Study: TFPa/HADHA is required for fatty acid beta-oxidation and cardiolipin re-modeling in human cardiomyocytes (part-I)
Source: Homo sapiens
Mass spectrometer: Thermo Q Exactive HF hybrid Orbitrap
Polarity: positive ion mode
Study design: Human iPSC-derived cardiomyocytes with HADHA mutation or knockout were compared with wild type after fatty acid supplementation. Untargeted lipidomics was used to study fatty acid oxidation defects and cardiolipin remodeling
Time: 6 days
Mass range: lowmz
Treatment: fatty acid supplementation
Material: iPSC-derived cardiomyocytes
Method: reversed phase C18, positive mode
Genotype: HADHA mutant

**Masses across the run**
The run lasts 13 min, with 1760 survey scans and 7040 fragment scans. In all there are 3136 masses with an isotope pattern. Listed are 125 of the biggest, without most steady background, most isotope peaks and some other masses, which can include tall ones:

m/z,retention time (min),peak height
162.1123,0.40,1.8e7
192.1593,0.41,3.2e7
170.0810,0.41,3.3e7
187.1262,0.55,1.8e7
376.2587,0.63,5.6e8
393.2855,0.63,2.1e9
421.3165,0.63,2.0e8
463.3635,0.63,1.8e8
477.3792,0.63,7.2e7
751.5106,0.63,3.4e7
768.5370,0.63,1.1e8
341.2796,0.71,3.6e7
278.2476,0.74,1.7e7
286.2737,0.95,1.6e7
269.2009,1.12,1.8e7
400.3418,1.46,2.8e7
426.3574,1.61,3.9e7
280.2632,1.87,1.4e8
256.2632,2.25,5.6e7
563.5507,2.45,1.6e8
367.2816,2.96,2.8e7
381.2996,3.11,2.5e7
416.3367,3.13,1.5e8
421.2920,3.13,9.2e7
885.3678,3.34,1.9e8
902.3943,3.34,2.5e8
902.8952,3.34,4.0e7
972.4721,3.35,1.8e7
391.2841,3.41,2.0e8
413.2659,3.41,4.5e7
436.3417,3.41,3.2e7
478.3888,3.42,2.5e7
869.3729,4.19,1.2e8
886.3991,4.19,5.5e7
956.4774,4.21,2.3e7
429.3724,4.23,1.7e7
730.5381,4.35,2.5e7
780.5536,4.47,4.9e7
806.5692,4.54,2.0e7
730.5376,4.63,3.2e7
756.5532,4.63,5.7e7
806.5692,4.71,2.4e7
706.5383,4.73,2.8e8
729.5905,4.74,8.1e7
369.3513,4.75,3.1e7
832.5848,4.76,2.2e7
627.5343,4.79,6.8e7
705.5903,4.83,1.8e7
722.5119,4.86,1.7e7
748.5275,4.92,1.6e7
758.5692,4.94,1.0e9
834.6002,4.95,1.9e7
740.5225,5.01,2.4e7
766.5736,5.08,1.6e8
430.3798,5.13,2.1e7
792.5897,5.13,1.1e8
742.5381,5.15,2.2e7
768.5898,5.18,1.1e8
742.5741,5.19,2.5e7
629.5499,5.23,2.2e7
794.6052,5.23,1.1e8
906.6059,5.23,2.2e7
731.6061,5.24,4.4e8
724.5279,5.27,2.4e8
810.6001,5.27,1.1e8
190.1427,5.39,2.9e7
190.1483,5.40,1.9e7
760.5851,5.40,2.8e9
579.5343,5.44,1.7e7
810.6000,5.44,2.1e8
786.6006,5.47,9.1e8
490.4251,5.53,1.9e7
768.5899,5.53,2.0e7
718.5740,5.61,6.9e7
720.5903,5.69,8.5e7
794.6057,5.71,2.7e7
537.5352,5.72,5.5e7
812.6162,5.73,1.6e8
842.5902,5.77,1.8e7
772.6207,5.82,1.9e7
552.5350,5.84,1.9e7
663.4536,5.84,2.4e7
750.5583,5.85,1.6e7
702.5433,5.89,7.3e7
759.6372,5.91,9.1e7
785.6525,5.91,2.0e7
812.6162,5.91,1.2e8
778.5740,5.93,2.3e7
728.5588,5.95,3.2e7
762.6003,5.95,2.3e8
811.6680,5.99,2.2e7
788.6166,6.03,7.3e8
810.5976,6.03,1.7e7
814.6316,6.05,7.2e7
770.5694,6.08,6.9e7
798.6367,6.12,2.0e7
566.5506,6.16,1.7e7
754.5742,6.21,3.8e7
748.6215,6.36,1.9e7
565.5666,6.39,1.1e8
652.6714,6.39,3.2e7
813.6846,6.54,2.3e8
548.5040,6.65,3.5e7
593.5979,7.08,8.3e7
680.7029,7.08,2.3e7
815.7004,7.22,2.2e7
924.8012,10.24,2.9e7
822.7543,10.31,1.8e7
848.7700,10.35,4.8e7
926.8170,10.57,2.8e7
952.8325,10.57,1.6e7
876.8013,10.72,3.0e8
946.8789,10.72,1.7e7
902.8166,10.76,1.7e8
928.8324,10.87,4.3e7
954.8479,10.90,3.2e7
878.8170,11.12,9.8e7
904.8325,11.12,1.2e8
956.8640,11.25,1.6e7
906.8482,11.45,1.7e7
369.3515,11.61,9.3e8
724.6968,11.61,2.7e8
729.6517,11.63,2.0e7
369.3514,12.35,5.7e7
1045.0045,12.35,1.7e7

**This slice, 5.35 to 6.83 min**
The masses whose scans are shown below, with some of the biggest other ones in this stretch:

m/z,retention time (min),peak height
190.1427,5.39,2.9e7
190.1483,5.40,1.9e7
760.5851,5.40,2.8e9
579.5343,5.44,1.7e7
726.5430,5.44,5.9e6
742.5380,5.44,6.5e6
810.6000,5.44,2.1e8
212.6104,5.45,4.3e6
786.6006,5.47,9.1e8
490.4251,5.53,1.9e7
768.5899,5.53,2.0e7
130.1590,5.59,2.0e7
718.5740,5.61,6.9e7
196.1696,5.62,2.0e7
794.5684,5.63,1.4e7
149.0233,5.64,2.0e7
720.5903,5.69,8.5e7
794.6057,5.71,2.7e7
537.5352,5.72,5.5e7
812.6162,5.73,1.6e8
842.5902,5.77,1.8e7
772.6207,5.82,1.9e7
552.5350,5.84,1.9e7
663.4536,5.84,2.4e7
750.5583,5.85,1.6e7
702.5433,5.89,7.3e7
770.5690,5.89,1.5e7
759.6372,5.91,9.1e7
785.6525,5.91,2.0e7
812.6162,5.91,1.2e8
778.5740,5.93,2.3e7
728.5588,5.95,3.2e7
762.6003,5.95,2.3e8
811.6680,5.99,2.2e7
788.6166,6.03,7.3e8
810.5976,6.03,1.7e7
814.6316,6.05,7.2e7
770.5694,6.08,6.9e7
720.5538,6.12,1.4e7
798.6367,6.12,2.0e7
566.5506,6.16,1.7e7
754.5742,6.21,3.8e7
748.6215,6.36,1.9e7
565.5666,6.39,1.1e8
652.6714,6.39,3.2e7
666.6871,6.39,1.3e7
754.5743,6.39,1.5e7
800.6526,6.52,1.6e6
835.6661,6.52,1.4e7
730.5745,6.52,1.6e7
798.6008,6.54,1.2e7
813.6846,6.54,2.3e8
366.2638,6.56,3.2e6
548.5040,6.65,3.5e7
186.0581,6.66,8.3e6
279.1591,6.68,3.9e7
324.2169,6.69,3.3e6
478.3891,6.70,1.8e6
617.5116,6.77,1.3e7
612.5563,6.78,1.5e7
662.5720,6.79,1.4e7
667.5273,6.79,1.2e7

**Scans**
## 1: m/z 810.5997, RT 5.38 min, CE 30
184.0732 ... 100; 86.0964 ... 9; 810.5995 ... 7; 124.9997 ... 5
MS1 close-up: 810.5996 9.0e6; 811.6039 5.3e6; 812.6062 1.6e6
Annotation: Likely formula C46H84NO8P ([M+H]+, ion C46H85NO8P+). (p = 0.93).
Fragment ions: m/z 86.0964 C5H12N+; m/z 124.9997 C2H6O4P+; m/z 184.0732 C5H15NO4P+; m/z 810.5995 precursor

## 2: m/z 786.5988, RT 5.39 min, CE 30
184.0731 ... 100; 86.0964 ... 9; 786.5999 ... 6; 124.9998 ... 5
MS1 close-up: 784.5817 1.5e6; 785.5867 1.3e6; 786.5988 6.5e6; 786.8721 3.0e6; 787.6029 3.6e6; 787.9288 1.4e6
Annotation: The ion is C44H85NO8P+. (p = 1.00). Likely class: Glycerophospholipids.
Fragment ions: m/z 86.0964 C5H12N+; m/z 124.9998 C2H6O4P+; m/z 184.0731 C5H15NO4P+; m/z 786.5999 precursor

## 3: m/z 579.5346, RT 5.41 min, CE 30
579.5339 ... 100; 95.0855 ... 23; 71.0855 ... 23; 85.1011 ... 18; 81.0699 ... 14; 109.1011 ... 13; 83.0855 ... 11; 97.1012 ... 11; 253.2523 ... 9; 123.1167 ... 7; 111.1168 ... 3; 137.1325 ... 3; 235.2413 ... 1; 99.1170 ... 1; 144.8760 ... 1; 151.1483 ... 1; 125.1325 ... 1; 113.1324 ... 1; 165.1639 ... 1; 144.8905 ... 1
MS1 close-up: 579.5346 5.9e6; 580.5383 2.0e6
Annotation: The ion is C37H71O4+. (p = 0.99). Likely class: Glycerolipids.
Fragment ions: m/z 71.0855 C5H11+; m/z 81.0699 C6H9+; m/z 83.0855 C6H11+; m/z 85.1011 C6H13+; m/z 95.0855 C7H11+; m/z 97.1012 C7H13+; m/z 99.1170 C7H15+; m/z 109.1011 C8H13+; m/z 111.1168 C8H15+; m/z 123.1167 C9H15+; m/z 137.1325 C10H17+; m/z 235.2413 C17H31+; m/z 253.2523 C17H33O+; m/z 579.5339 precursor

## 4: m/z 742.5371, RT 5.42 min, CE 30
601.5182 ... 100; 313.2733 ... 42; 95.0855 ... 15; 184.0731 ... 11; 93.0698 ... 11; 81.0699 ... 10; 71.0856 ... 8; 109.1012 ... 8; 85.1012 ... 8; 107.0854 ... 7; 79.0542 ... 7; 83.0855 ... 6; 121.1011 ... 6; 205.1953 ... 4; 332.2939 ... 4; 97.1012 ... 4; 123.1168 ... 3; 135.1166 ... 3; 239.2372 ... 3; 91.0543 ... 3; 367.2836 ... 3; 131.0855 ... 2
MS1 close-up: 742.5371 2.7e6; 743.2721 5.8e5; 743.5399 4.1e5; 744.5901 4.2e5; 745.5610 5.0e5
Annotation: The ion is C41H77NO8P+. (p = 1.00). Likely class: Glycerophospholipids.
Fragment ions: m/z 71.0856 C5H11+; m/z 79.0542 C6H7+; m/z 81.0699 C6H9+; m/z 83.0855 C6H11+; m/z 85.1012 C6H13+; m/z 93.0698 C7H9+; m/z 95.0855 C7H11+; m/z 107.0854 C8H11+; m/z 109.1012 C8H13+; m/z 121.1011 C9H13+; m/z 184.0731 C5H15NO4P+; m/z 313.2733 C19H37O3+; m/z 601.5182 C39H69O4+

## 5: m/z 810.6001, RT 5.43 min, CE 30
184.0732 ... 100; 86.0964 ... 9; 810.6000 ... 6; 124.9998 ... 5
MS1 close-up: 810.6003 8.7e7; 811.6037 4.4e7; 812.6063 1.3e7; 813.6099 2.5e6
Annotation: Likely formula C46H84NO8P ([M+H]+, ion C46H85NO8P+). (p = 0.93). Likely class: Glycerophospholipids.
Fragment ions: m/z 86.0964 C5H12N+; m/z 124.9998 C2H6O4P+; m/z 184.0732 C5H15NO4P+; m/z 810.6000 precursor

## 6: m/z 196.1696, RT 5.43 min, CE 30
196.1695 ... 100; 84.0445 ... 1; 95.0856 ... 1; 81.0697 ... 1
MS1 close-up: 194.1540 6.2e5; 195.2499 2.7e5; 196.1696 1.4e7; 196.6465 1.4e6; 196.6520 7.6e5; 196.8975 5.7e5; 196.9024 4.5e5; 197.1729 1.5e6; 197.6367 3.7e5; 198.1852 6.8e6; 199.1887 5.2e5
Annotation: The ion is C12H22NO+. (p = 1.00).
Fragment ions: m/z 81.0697 C6H9+; m/z 84.0445 C4H6NO+; m/z 95.0856 C7H11+; m/z 196.1695 precursor

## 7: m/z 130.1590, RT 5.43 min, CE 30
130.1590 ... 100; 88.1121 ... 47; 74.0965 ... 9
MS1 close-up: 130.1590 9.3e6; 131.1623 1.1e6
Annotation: The ion is C8H20N+. (p = 1.00). Likely class: Organonitrogen compounds.
Fragment ions: m/z 74.0965 C4H12N+ loss of C4H8; m/z 88.1121 C5H14N+ loss of C3H6; m/z 130.1590 precursor

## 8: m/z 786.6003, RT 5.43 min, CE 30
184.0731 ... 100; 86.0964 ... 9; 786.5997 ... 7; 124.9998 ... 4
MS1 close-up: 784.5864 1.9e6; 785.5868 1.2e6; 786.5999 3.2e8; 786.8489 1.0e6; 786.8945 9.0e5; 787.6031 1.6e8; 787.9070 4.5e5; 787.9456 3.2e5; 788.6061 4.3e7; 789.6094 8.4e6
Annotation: The ion is C44H85NO8P+. (p = 1.00). Likely class: Glycerophospholipids.
Fragment ions: m/z 86.0964 C5H12N+; m/z 124.9998 C2H6O4P+; m/z 184.0731 C5H15NO4P+; m/z 786.5997 precursor

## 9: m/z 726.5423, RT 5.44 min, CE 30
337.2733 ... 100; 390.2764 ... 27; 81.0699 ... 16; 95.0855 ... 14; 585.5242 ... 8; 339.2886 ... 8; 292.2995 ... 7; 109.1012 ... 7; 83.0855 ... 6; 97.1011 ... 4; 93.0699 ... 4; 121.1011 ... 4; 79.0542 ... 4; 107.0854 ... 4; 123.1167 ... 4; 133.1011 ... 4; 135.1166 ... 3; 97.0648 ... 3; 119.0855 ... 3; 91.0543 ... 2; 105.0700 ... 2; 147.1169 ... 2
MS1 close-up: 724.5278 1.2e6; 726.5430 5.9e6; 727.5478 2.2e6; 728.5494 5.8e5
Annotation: Likely formula C41H76NO7P ([M+H]+, ion C41H77NO7P+). (p = 1.00). Likely class: Glycerophospholipids.
Fragment ions: m/z 81.0699 C6H9+; m/z 83.0855 C6H11+; m/z 93.0699 C7H9+; m/z 95.0855 C7H11+; m/z 97.1011 C7H13+; m/z 109.1012 C8H13+; m/z 121.1011 C9H13+; m/z 292.2995 C20H38N+; m/z 337.2733 C21H37O3+; m/z 339.2886 C21H39O3+; m/z 390.2764 C20H41NO4P+; m/z 585.5242 C39H69O3+

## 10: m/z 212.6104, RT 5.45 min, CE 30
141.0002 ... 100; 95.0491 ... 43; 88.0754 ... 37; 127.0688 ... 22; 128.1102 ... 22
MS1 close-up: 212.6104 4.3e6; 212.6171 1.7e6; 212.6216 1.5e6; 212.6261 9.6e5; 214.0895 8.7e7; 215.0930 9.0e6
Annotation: No annotation.

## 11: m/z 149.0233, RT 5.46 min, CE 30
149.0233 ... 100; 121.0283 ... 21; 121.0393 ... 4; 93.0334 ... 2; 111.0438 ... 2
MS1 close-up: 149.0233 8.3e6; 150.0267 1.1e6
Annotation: The ion is C8H5O3+. (p = 1.00).
Fragment ions: m/z 93.0334 C6H5O+ loss of C2O2; m/z 121.0283 C7H5O2+ loss of CO; m/z 149.0233 precursor

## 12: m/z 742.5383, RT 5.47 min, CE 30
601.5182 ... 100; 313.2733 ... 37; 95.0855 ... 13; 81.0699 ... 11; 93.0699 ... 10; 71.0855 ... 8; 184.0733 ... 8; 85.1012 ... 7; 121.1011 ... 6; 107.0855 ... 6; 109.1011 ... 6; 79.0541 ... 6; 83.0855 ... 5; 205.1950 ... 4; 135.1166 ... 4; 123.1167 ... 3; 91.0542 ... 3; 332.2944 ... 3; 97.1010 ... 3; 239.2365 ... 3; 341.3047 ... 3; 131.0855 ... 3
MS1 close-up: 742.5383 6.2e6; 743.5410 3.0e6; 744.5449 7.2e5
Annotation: The ion is C41H77NO8P+. (p = 1.00).
Fragment ions: m/z 71.0855 C5H11+; m/z 79.0541 C6H7+; m/z 81.0699 C6H9+; m/z 83.0855 C6H11+; m/z 85.1012 C6H13+; m/z 93.0699 C7H9+; m/z 95.0855 C7H11+; m/z 107.0855 C8H11+; m/z 109.1011 C8H13+; m/z 121.1011 C9H13+; m/z 184.0733 C5H15NO4P+; m/z 313.2733 C19H37O3+; m/z 601.5182 C39H69O4+

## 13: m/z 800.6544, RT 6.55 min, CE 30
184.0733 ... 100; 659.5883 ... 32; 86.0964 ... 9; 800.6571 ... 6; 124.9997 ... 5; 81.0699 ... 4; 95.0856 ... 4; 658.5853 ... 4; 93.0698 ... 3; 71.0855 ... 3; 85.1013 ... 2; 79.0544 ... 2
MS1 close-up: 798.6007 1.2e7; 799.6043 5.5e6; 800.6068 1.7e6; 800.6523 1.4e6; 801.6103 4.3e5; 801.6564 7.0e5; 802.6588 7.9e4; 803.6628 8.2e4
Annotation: Likely the lipid PC O-38:2 (C46H90NO7P, [M+H]+). (p = 0.83) The spectrum may be mixed.
Fragment ions: m/z 81.0699 C6H9+; m/z 86.0964 C5H12N+; m/z 124.9997 C2H6O4P+; m/z 184.0733 C5H15NO4P+; m/z 800.6571 precursor

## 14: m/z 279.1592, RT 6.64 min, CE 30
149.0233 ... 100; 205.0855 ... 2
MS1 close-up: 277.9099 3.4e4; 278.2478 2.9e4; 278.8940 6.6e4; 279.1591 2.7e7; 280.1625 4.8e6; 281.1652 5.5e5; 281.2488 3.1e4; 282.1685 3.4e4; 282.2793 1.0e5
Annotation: [M+H]+ of C16H22O4; a weak lead is Dibutyl phthalate, CCCCOC(=O)c1ccccc1C(=O)OCCCC or something close to it. (p = 0.60). Likely class: Benzene and substituted derivatives.
Fragment ions: m/z 149.0233 C8H5O3+
Candidates for C16H22O4 [M+H]+, with the chance of each: Dibutyl phthalate, CCCCOC(=O)c1ccccc1C(=O)OCCCC (0.44); Diisobutyl phthalate, CC(C)COC(=O)c1ccccc1C(=O)OCC(C)C (0.06); Octyl hydrogen phthalate, CCCCCCCCOC(=O)c1ccccc1C(=O)O (0.05); something else (0.45)

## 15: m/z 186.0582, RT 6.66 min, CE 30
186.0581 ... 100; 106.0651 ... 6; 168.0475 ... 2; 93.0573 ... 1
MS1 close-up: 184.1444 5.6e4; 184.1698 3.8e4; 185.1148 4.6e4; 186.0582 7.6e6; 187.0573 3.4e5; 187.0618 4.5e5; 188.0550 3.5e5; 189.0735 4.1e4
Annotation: Ion formula probably C8H12NO2S+. The call may need more than this one scan. (p = 0.83).
Fragment ions: m/z 93.0573 C6H7N+•; m/z 106.0651 C7H8N+ loss of CH4O2S; m/z 168.0475 C8H10NOS+ loss of H2O; m/z 186.0581 precursor

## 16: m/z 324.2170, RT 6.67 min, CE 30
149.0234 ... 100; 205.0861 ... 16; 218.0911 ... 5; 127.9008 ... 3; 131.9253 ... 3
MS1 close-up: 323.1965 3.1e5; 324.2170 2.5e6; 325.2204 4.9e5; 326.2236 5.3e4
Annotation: [M+NH4]+ of C18H26O4; probably Dipentyl phthalate, CCCCCOC(=O)c1ccccc1C(=O)OCCCCC or a near isomer. (p = 0.82).
Fragment ions: m/z 149.0234 C8H5O3+

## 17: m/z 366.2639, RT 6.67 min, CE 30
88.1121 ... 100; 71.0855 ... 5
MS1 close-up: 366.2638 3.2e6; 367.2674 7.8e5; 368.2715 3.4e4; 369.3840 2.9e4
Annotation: Ion formula probably C21H36NO4+. (p = 0.90).
Fragment ions: m/z 71.0855 C5H11+; m/z 88.1121 C5H14N+

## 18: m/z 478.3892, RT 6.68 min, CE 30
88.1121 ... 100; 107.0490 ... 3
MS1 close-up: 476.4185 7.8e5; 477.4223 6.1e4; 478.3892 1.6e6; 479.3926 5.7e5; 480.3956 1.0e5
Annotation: Ion formula probably C29H52NO4+. (p = 0.84). Likely class: Steroids and steroid derivatives.
Fragment ions: m/z 88.1121 C5H14N+

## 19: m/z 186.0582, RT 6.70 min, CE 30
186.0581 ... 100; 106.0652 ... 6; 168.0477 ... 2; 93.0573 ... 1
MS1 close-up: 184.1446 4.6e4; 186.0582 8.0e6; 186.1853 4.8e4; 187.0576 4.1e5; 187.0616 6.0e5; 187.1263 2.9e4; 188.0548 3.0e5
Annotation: Ion formula probably C8H12NO2S+. The call may need more than this one scan. (p = 0.84).
Fragment ions: m/z 93.0573 C6H7N+•; m/z 106.0652 C7H8N+ loss of CH4O2S; m/z 168.0477 C8H10NOS+ loss of H2O; m/z 186.0581 precursor

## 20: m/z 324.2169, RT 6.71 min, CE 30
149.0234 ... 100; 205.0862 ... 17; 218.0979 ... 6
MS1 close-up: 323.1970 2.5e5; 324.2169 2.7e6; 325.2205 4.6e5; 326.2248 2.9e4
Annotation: [M+NH4]+ of C18H26O4; probably Dipentyl phthalate, CCCCCOC(=O)c1ccccc1C(=O)OCCCCC or a near isomer. (p = 0.82). Likely class: Benzene and substituted derivatives.
Fragment ions: m/z 149.0234 C8H5O3+

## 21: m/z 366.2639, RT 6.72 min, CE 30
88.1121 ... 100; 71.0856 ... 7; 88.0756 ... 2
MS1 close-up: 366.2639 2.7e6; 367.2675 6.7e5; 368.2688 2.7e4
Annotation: Ion formula probably C21H36NO4+. (p = 0.74).
Fragment ions: m/z 71.0856 C5H11+; m/z 88.1121 C5H14N+

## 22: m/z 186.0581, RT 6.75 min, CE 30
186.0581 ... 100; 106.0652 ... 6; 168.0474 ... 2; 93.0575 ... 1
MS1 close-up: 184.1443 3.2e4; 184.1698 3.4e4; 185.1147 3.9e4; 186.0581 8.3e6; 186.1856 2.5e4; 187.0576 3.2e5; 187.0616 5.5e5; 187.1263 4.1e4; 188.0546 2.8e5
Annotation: Ion formula probably C8H12NO2S+. The call may need more than this one scan. (p = 0.81).
Fragment ions: m/z 93.0575 C6H7N+•; m/z 106.0652 C7H8N+ loss of CH4O2S; m/z 168.0474 C8H10NOS+ loss of H2O; m/z 186.0581 precursor

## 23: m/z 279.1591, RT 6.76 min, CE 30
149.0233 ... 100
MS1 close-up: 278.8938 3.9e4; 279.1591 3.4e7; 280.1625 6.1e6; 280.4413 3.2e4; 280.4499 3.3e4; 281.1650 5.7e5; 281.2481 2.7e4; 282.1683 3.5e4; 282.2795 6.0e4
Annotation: Likely formula C16H22O4 ([M+H]+, ion C16H23O4+). (p = 0.77). Likely class: Benzene and substituted derivatives.
Fragment ions: m/z 149.0233 C8H5O3+
Candidates for C16H22O4 [M+H]+, with the chance of each: Dibutyl phthalate, CCCCOC(=O)c1ccccc1C(=O)OCCCC (0.44); Diisobutyl phthalate, CC(C)COC(=O)c1ccccc1C(=O)OCC(C)C (0.11); Octyl hydrogen phthalate, CCCCCCCCOC(=O)c1ccccc1C(=O)O (0.07); something else (0.38)

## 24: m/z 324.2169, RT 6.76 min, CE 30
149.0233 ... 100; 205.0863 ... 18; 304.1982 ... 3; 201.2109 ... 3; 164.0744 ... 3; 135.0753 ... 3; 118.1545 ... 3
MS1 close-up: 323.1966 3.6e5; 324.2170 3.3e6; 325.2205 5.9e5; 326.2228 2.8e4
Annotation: [M+NH4]+ of C18H26O4; probably Dipentyl phthalate, CCCCCOC(=O)c1ccccc1C(=O)OCCCCC or a near isomer. (p = 0.83). Likely class: Benzene and substituted derivatives.
Fragment ions: m/z 149.0233 C8H5O3+

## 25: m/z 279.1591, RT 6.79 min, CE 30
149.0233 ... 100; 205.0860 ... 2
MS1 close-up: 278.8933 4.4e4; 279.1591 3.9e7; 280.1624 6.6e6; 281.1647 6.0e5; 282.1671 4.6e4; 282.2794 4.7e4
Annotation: [M+H]+ of C16H22O4; a weak lead is Dibutyl phthalate, CCCCOC(=O)c1ccccc1C(=O)OCCCC or something close to it. (p = 0.62). Likely class: Benzene and substituted derivatives.
Fragment ions: m/z 149.0233 C8H5O3+
Candidates for C16H22O4 [M+H]+, with the chance of each: Dibutyl phthalate, CCCCOC(=O)c1ccccc1C(=O)OCCCC (0.44); Diisobutyl phthalate, CC(C)COC(=O)c1ccccc1C(=O)OCC(C)C (0.06); Octyl hydrogen phthalate, CCCCCCCCOC(=O)c1ccccc1C(=O)O (0.05); something else (0.45)

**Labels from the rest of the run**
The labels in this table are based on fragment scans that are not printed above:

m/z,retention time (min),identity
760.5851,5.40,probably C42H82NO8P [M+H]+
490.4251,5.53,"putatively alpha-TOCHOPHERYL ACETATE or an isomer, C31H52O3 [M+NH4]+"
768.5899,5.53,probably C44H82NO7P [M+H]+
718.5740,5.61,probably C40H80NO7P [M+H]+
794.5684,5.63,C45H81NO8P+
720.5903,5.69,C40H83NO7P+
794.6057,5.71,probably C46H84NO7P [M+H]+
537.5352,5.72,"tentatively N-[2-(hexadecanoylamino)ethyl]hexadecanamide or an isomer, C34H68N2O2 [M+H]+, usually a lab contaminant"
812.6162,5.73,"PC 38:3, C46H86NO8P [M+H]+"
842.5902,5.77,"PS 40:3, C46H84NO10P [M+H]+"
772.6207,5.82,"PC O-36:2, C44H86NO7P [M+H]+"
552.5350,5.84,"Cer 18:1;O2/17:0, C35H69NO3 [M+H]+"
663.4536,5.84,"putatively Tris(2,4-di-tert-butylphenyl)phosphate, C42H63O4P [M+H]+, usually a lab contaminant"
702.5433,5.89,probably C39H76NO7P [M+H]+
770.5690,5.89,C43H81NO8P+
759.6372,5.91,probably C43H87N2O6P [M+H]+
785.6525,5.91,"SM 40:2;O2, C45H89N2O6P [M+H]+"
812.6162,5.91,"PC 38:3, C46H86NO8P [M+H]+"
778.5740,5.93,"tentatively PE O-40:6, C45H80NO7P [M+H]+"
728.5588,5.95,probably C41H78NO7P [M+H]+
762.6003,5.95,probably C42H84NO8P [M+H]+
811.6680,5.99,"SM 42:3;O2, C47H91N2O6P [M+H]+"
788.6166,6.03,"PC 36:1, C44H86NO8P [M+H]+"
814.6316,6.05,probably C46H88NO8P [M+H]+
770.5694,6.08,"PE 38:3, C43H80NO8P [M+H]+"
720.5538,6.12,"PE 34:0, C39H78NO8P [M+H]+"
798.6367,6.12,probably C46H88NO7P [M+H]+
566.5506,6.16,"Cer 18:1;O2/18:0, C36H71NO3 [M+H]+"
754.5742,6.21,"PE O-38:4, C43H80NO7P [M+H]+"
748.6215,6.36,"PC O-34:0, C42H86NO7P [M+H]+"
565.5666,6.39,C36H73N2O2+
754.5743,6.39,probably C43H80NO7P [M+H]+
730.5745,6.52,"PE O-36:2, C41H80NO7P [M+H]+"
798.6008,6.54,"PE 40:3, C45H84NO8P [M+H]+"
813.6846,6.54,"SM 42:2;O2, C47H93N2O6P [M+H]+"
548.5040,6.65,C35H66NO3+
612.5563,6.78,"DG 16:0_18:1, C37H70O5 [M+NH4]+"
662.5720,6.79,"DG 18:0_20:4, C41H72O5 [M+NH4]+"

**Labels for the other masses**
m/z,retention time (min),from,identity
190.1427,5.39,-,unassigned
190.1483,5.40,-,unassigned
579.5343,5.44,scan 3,C37H71O4+
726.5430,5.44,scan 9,probably C41H76NO7P [M+H]+
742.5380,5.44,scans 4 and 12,C41H77NO8P+
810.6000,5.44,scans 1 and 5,probably C46H84NO8P [M+H]+
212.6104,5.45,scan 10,unassigned
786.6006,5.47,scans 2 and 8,C44H85NO8P+
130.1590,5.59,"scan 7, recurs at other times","C8H20N+ (perhaps background, or a peak's tail)"
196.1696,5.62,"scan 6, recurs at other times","C12H22NO+ (perhaps background, or a peak's tail)"
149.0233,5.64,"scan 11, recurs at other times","C8H5O3+ (perhaps background, or a peak's tail)"
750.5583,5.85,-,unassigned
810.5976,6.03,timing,probably [M+Na]+ of the molecule that gives 788.6166 (PC 36:1)
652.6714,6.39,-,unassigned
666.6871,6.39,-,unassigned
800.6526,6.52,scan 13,"likely PC O-38:2, C46H90NO7P [M+H]+ (the spectrum may be mixed)"
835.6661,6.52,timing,probably [M+Na]+ of the molecule that gives 813.6846 (SM 42:2;O2)
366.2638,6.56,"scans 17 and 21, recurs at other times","tentatively C21H36NO4+ (perhaps background, or a peak's tail)"
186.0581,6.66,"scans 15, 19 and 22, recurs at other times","tentatively C8H12NO2S+ (perhaps background, or a peak's tail)"
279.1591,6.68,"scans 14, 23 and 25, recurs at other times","tentatively Dibutyl phthalate or an isomer, C16H22O4 [M+H]+, usually a lab contaminant (perhaps background, or a peak's tail)"
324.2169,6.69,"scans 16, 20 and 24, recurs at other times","likely Dipentyl phthalate or an isomer, C18H26O4 [M+NH4]+, usually a lab contaminant (perhaps background, or a peak's tail)"
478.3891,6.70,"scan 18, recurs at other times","tentatively C29H52NO4+ (perhaps background, or a peak's tail)"
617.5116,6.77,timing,probably [M+Na]+ of the molecule that gives 612.5563 (DG 16:0_18:1)
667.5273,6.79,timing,probably [M+Na]+ of the molecule that gives 662.5720 (DG 18:0_20:4)

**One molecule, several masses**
- At 6.03 min, 2 masses probably come from one molecule, PC 36:1 (C44H86NO8P): 788.6166 [M+H]+ and 810.5976 [M+Na]+.
- At 6.54 min, 2 masses probably come from one molecule, SM 42:2;O2 (C47H93N2O6P): 813.6846 [M+H]+ and 835.6661 [M+Na]+.
- At 6.78 min, 2 masses probably come from one molecule, DG 16:0_18:1 (C37H70O5): 612.5563 [M+NH4]+ and 617.5116 [M+Na]+.
- At 6.79 min, 2 masses probably come from one molecule, DG 18:0_20:4 (C41H72O5): 662.5720 [M+NH4]+ and 667.5273 [M+Na]+.